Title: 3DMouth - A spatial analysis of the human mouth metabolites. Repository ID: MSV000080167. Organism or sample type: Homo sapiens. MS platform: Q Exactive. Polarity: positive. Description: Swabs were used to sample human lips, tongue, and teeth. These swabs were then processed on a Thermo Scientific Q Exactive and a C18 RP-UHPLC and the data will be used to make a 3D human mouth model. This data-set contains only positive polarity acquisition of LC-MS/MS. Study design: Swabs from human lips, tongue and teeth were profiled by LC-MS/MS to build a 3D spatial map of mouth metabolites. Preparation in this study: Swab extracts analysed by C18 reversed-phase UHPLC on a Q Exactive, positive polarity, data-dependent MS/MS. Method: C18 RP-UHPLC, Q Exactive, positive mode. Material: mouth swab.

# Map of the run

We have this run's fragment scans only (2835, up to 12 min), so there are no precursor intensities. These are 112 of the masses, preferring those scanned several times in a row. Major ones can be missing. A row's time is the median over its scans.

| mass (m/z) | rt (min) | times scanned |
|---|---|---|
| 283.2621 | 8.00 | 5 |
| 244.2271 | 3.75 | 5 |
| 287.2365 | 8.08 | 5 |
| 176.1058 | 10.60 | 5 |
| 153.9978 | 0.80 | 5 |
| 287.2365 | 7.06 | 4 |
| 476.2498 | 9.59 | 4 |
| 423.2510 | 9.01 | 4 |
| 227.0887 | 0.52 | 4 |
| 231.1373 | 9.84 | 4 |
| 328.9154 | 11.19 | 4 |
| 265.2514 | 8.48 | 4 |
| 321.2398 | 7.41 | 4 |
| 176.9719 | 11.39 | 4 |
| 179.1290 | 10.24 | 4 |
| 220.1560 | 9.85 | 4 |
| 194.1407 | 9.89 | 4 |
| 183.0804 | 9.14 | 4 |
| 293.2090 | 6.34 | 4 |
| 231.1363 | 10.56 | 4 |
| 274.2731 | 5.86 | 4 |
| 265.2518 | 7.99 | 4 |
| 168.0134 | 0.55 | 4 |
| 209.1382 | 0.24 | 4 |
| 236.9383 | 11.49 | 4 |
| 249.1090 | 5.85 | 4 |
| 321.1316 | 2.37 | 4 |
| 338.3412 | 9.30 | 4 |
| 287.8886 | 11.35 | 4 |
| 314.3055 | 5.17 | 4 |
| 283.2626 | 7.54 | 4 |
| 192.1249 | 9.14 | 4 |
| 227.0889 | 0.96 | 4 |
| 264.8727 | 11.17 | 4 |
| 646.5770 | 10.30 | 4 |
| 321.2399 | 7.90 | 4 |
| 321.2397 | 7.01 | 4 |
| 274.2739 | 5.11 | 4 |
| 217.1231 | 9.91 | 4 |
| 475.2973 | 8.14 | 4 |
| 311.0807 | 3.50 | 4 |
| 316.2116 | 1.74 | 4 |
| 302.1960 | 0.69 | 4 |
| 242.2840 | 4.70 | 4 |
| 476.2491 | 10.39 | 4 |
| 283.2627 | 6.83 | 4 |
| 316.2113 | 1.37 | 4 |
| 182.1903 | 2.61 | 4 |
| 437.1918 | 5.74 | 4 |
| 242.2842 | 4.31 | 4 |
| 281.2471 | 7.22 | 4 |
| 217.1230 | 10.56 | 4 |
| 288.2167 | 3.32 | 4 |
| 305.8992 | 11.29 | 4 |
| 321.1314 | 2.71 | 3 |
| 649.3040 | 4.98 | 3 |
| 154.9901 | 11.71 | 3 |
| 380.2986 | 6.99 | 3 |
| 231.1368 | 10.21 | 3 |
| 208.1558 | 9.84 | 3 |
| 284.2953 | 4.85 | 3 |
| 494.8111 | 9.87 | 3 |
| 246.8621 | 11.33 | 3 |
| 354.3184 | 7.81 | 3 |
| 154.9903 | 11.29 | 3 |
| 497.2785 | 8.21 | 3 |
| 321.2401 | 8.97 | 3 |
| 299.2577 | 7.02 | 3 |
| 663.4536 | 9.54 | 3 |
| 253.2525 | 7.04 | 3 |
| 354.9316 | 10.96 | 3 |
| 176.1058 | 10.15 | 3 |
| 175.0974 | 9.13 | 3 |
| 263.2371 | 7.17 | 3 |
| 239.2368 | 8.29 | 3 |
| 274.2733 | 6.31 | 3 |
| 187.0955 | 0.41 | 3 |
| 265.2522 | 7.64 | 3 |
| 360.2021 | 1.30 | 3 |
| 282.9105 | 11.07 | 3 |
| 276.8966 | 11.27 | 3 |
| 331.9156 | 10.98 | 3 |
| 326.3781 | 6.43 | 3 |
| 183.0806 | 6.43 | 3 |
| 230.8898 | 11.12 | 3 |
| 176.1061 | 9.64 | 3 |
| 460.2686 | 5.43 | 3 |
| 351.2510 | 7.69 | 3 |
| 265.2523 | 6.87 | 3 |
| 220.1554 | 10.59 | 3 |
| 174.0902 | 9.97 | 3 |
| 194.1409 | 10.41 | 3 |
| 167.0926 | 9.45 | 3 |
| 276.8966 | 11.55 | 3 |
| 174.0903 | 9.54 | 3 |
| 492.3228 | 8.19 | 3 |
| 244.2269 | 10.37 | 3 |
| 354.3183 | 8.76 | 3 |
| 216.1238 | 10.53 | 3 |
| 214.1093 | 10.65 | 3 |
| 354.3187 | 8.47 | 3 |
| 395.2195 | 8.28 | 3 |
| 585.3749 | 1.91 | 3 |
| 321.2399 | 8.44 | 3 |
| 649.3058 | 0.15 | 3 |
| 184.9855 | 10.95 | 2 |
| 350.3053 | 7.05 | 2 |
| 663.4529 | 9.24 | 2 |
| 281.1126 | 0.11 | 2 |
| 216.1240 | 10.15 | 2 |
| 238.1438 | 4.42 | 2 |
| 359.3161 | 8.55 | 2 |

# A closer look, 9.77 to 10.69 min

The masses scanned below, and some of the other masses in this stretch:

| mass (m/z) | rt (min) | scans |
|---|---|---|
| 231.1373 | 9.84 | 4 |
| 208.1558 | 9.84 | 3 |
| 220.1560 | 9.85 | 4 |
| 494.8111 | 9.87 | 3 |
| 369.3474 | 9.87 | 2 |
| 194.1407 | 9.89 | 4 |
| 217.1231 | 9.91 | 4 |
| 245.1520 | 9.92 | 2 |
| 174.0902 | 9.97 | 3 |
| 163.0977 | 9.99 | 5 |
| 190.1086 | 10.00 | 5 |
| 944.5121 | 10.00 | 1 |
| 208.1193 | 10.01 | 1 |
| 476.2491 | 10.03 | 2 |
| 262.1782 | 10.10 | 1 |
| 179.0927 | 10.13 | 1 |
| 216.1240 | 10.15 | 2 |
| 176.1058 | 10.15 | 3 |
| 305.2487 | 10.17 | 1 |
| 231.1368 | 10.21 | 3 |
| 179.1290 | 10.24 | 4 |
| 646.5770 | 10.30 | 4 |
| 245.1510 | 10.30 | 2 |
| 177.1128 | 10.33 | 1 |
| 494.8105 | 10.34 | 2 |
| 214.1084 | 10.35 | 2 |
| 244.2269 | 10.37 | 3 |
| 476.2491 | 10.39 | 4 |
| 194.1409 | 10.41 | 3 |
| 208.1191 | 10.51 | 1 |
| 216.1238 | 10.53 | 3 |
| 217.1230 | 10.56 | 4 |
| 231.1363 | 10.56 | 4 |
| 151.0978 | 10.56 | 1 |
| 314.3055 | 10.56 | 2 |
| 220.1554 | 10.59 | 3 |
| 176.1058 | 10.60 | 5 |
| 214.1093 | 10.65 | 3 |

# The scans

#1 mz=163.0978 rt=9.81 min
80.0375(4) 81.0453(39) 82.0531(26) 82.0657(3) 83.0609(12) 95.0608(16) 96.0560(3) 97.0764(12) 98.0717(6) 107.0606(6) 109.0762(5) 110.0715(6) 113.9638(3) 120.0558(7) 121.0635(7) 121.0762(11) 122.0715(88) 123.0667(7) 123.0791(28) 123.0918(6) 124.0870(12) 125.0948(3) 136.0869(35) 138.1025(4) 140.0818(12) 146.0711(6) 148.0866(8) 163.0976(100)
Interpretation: Ion formula C8H11N4+; adduct and structure open.
Peak formulas, by exact mass:
m/z 163.0976 precursor
m/z 146.0711 C8H8N3+
m/z 136.0869 C7H10N3+
m/z 124.0870 C6H10N3+
m/z 123.0918 C7H11N2+
m/z 123.0667 C5H7N4+
m/z 122.0715 C6H8N3+
m/z 121.0762 C7H9N2+
m/z 120.0558 C6H6N3+
m/z 110.0715 C5H8N3+
m/z 109.0762 C6H9N2+
m/z 107.0606 C6H7N2+
m/z 98.0717 C4H8N3+
m/z 97.0764 C5H9N2+
m/z 95.0608 C5H7N2+
m/z 83.0609 C4H7N2+
m/z 81.0453 C4H5N2+

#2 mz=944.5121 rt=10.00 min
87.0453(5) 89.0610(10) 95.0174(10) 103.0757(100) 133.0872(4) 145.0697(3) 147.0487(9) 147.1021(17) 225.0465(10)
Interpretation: By mass alone: 89.0610 C4H9O2+, 87.0453 C4H7O2+.

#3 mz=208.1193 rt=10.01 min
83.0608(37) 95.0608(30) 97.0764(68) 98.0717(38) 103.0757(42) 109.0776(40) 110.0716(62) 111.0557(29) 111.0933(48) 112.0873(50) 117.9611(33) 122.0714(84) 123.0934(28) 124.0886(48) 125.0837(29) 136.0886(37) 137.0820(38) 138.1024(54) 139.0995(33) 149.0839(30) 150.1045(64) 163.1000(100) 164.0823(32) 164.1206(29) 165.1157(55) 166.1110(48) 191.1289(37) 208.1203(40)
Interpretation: Ion formula C9H14N5O+; adduct and structure open. This ion alone may not settle the call.
Peak formulas, by exact mass:
m/z 208.1203 precursor
m/z 165.1157 C8H13N4+
m/z 164.0823 C8H10N3O+
m/z 163.1000 C8H11N4+
m/z 150.1045 C8H12N3+
m/z 149.0839 C7H9N4+
m/z 139.0995 C6H11N4+
m/z 138.1024 C7H12N3+
m/z 137.0820 C6H9N4+
m/z 136.0886 C7H10N3+
m/z 125.0837 C5H9N4+
m/z 124.0886 C6H10N3+
m/z 123.0934 C7H11N2+
m/z 122.0714 C6H8N3+
m/z 112.0873 C5H10N3+
m/z 111.0933 C6H11N2+
m/z 111.0557 C5H7N2O+
m/z 110.0716 C5H8N3+
m/z 109.0776 C6H9N2+
m/z 98.0717 C4H8N3+
m/z 97.0764 C5H9N2+
m/z 95.0608 C5H7N2+
m/z 83.0608 C4H7N2+

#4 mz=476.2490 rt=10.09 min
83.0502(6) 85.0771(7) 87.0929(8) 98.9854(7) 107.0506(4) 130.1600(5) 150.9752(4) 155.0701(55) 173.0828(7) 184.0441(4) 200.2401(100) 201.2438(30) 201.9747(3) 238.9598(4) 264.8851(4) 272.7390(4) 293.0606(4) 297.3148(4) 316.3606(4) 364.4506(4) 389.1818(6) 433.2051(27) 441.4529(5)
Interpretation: By mass alone: 87.0929 C4H11N2+, 85.0771 C4H9N2+.

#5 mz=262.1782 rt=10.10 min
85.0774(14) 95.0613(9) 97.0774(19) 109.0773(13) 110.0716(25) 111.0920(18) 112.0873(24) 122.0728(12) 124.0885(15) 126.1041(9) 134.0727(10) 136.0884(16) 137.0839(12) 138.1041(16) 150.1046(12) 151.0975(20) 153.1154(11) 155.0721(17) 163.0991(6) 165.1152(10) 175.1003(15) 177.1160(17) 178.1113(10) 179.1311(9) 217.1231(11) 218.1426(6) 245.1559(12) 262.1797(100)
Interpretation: Best ion formula, uncertain: C16H24NO2+.
Peak formulas, by exact mass:
m/z 262.1797 precursor
m/z 245.1559 C16H21O2+
m/z 217.1231 C14H17O2+

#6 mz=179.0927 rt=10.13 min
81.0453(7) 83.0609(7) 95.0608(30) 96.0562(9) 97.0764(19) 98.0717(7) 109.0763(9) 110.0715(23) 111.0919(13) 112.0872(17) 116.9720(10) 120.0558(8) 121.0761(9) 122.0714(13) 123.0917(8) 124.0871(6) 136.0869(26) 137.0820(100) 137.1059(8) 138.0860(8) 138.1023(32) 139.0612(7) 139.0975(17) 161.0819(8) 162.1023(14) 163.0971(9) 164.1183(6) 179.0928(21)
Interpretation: C8H11N4O+; most likely C8H10N4O as [M+H]+. No structure assigned.
Peak formulas, by exact mass:
m/z 179.0928 precursor
m/z 161.0819 C8H9N4+
m/z 139.0612 C5H7N4O+
m/z 137.0820 C6H9N4+
m/z 136.0869 C7H10N3+
m/z 124.0871 C6H10N3+
m/z 123.0917 C7H11N2+
m/z 122.0714 C6H8N3+
m/z 121.0761 C7H9N2+
m/z 120.0558 C6H6N3+
m/z 112.0872 C5H10N3+
m/z 111.0919 C6H11N2+
m/z 110.0715 C5H8N3+
m/z 109.0763 C6H9N2+
m/z 98.0717 C4H8N3+
m/z 97.0764 C5H9N2+
m/z 96.0562 C4H6N3+
m/z 95.0608 C5H7N2+
m/z 83.0609 C4H7N2+
m/z 81.0453 C4H5N2+

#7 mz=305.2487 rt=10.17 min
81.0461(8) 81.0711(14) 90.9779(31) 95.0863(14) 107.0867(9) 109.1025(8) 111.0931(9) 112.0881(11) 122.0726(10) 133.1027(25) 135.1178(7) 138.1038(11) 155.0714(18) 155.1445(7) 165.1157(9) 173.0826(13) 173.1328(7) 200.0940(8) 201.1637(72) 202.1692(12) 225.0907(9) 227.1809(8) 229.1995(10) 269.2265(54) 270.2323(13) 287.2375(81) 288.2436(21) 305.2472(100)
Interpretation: Ion formula C20H33O2+; adduct and structure open.
Peak formulas, by exact mass:
m/z 305.2472 precursor
m/z 287.2375 C20H31O+
m/z 269.2265 C20H29+
m/z 227.1809 C17H23+
m/z 201.1637 C15H21+
m/z 173.1328 C13H17+
m/z 155.1445 C10H19O+
m/z 135.1178 C10H15+
m/z 133.1027 C10H13+
m/z 109.1025 C8H13+
m/z 107.0867 C8H11+
m/z 95.0863 C7H11+
m/z 81.0711 C6H9+

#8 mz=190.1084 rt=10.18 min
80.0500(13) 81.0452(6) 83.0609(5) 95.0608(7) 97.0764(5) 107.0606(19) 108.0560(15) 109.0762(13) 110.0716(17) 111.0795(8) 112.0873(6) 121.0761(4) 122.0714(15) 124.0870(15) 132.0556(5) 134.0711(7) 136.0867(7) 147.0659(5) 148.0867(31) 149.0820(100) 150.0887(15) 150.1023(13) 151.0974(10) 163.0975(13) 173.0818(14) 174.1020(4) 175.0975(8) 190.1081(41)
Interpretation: Ion formula C9H12N5+; adduct and structure open.
Peak formulas, by exact mass:
m/z 190.1081 precursor
m/z 173.0818 C9H9N4+
m/z 163.0975 C8H11N4+
m/z 151.0974 C7H11N4+
m/z 150.1023 C8H12N3+
m/z 149.0820 C7H9N4+
m/z 148.0867 C8H10N3+
m/z 147.0659 C7H7N4+
m/z 136.0867 C7H10N3+
m/z 134.0711 C7H8N3+
m/z 132.0556 C7H6N3+
m/z 124.0870 C6H10N3+
m/z 122.0714 C6H8N3+
m/z 121.0761 C7H9N2+
m/z 112.0873 C5H10N3+
m/z 110.0716 C5H8N3+
m/z 109.0762 C6H9N2+
m/z 108.0560 C5H6N3+
m/z 107.0606 C6H7N2+
m/z 97.0764 C5H9N2+
m/z 95.0608 C5H7N2+
m/z 83.0609 C4H7N2+
m/z 81.0452 C4H5N2+
m/z 80.0500 C5H6N+

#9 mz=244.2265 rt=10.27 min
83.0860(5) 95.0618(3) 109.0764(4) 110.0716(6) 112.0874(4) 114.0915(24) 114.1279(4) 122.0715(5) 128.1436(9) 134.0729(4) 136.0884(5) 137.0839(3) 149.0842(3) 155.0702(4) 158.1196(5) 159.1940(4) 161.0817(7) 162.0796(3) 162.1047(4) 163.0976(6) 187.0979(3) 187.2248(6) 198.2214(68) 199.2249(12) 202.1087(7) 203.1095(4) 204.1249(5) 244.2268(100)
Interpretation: C14H30NO2+; most likely C14H29NO2 as [M+H]+. No structure assigned. Class: Carboxylic acids and derivatives.
Possible structures for C14H29NO2 [M+H]+ (probability):
CCCCCCCCNC(C(=O)O)C(C)CC: 0.09
CCCCCCNC(CCCCCC)C(=O)O (in silico): 0.03
none of these: 0.88
Peak formulas, by exact mass:
m/z 244.2268 precursor
m/z 198.2214 C13H28N+
m/z 158.1196 C8H16NO2+
m/z 128.1436 C8H18N+
m/z 114.1279 C7H16N+
m/z 114.0915 C6H12NO+
m/z 83.0860 C6H11+

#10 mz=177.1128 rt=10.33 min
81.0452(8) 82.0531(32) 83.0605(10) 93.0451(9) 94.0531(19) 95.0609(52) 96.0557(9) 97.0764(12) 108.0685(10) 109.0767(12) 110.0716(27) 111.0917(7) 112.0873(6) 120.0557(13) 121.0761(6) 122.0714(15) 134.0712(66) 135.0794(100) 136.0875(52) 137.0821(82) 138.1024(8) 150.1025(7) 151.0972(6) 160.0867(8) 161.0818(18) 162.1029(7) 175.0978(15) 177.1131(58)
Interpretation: Ion formula C9H13N4+; adduct and structure open.
Peak formulas, by exact mass:
m/z 177.1131 precursor
m/z 161.0818 C8H9N4+
m/z 160.0867 C9H10N3+
m/z 151.0972 C7H11N4+
m/z 150.1025 C8H12N3+
m/z 138.1024 C7H12N3+
m/z 137.0821 C6H9N4+
m/z 136.0875 C7H10N3+
m/z 134.0712 C7H8N3+
m/z 122.0714 C6H8N3+
m/z 121.0761 C7H9N2+
m/z 120.0557 C6H6N3+
m/z 112.0873 C5H10N3+
m/z 111.0917 C6H11N2+
m/z 110.0716 C5H8N3+
m/z 109.0767 C6H9N2+
m/z 97.0764 C5H9N2+
m/z 96.0557 C4H6N3+
m/z 95.0609 C5H7N2+
m/z 93.0451 C5H5N2+
m/z 83.0605 C4H7N2+
m/z 81.0452 C4H5N2+

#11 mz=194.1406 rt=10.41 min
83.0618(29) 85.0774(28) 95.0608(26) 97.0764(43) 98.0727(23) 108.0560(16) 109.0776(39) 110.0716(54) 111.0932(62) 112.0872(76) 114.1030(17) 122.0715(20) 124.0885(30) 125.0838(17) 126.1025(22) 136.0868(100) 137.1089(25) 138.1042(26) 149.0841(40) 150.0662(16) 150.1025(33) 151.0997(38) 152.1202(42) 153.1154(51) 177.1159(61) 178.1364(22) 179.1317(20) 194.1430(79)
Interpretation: Ion formula C9H16N5+; adduct and structure open.
Peak formulas, by exact mass:
m/z 194.1430 precursor
m/z 177.1159 C9H13N4+
m/z 153.1154 C7H13N4+
m/z 152.1202 C8H14N3+
m/z 151.0997 C7H11N4+
m/z 150.1025 C8H12N3+
m/z 149.0841 C7H9N4+
m/z 138.1042 C7H12N3+
m/z 137.1089 C8H13N2+
m/z 136.0868 C7H10N3+
m/z 126.1025 C6H12N3+
m/z 125.0838 C5H9N4+
m/z 124.0885 C6H10N3+
m/z 122.0715 C6H8N3+
m/z 114.1030 C5H12N3+
m/z 112.0872 C5H10N3+
m/z 111.0932 C6H11N2+
m/z 110.0716 C5H8N3+
m/z 109.0776 C6H9N2+
m/z 108.0560 C5H6N3+
m/z 98.0727 C4H8N3+
m/z 97.0764 C5H9N2+
m/z 95.0608 C5H7N2+
m/z 85.0774 C4H9N2+
m/z 83.0618 C4H7N2+

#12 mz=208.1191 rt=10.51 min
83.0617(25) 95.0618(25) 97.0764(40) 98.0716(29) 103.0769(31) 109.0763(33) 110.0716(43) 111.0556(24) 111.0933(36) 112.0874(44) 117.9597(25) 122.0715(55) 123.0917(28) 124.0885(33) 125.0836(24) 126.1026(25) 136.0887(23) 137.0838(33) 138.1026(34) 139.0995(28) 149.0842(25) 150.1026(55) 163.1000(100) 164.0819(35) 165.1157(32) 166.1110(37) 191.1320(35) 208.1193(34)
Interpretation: Ion formula C9H14N5O+; adduct and structure open. This ion alone may not settle the call.
Peak formulas, by exact mass:
m/z 208.1193 precursor
m/z 165.1157 C8H13N4+
m/z 164.0819 C8H10N3O+
m/z 163.1000 C8H11N4+
m/z 150.1026 C8H12N3+
m/z 139.0995 C6H11N4+
m/z 138.1026 C7H12N3+
m/z 137.0838 C6H9N4+
m/z 136.0887 C7H10N3+
m/z 126.1026 C6H12N3+
m/z 125.0836 C5H9N4+
m/z 124.0885 C6H10N3+
m/z 123.0917 C7H11N2+
m/z 122.0715 C6H8N3+
m/z 112.0874 C5H10N3+
m/z 111.0933 C6H11N2+
m/z 111.0556 C5H7N2O+
m/z 110.0716 C5H8N3+
m/z 109.0763 C6H9N2+
m/z 98.0716 C4H8N3+
m/z 97.0764 C5H9N2+
m/z 95.0618 C5H7N2+
m/z 83.0617 C4H7N2+

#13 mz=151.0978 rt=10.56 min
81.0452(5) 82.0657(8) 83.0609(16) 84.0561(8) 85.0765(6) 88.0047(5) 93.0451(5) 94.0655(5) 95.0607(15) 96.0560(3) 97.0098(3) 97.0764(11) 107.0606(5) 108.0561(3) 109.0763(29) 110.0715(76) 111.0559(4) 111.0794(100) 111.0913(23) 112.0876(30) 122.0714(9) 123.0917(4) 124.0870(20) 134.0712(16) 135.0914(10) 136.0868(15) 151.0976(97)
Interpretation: Ion formula C7H11N4+; adduct and structure open.
Peak formulas, by exact mass:
m/z 151.0976 precursor
m/z 134.0712 C7H8N3+
m/z 124.0870 C6H10N3+
m/z 122.0714 C6H8N3+
m/z 112.0876 C5H10N3+
m/z 111.0913 C6H11N2+
m/z 110.0715 C5H8N3+
m/z 109.0763 C6H9N2+
m/z 107.0606 C6H7N2+
m/z 97.0764 C5H9N2+
m/z 95.0607 C5H7N2+
m/z 94.0655 C6H8N+
m/z 93.0451 C5H5N2+
m/z 85.0765 C4H9N2+
m/z 84.0561 C3H6N3+
m/z 83.0609 C4H7N2+
m/z 82.0657 C5H8N+
m/z 81.0452 C4H5N2+

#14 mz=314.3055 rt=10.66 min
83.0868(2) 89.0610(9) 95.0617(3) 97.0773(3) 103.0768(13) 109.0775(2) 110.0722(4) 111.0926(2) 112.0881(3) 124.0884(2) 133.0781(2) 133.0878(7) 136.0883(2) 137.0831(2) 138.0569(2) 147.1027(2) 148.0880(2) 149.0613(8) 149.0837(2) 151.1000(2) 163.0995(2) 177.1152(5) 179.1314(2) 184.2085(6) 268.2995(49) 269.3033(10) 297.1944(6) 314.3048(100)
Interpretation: C19H40NO2+; most likely C19H39NO2 as [M+H]+. No structure assigned.
Possible structures for C19H39NO2 [M+H]+ (probability):
CCCCCCCCCCCCCNC(C(=O)O)C(C)CC: 0.13
CCCCCCCCCCCCNC(CCCCC)C(=O)O (in silico): 0.04
CCCCCCCCCCCC(NCCCCCC)C(=O)O (in silico): 0.04
2-(heptadecylamino)acetic acid, CCCCCCCCCCCCCCCCCNCC(=O)O: 0.03
none of these: 0.76
Peak formulas, by exact mass:
m/z 314.3048 precursor
m/z 268.2995 C18H38N+
m/z 184.2085 C12H26N+
m/z 103.0768 C5H11O2+
m/z 83.0868 C6H11+

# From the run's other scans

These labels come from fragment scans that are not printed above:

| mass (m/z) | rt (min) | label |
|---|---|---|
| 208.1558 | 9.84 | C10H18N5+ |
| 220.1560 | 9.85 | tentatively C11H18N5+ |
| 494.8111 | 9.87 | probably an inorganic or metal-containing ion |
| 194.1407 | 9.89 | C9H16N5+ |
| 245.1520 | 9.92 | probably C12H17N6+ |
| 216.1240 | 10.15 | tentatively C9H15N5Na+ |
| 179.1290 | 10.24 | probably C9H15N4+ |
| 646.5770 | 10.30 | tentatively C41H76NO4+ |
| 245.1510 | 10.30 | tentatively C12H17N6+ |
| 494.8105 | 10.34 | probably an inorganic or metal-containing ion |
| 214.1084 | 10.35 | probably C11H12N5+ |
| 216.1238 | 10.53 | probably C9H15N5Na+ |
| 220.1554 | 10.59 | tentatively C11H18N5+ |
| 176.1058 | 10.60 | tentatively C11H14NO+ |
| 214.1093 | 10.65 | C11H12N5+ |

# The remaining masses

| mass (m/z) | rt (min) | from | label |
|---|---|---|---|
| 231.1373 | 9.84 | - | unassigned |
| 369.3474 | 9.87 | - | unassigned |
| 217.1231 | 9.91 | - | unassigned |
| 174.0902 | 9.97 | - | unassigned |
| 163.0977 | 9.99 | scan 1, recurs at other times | C8H11N4+ (perhaps background, or a peak's tail) |
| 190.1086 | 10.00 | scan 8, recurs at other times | C9H12N5+ (perhaps background, or a peak's tail) |
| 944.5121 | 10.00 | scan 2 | unassigned |
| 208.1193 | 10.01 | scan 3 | probably C9H14N5O+ |
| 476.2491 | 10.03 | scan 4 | unassigned |
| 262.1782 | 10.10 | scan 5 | tentatively C16H24NO2+ |
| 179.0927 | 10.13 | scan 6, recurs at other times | probably C8H10N4O [M+H]+ (perhaps background, or a peak's tail) |
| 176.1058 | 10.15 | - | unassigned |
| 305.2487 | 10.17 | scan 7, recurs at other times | C20H33O2+ (perhaps background, or a peak's tail) |
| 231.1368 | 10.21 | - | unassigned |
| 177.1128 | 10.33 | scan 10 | C9H13N4+ |
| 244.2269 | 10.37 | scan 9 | probably C14H29NO2 [M+H]+ |
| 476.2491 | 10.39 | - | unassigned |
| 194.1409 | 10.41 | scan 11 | C9H16N5+ |
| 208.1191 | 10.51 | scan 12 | probably C9H14N5O+ |
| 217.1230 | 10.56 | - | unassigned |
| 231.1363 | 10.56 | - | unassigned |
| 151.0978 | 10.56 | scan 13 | C7H11N4+ |
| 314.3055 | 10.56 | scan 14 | probably C19H39NO2 [M+H]+ |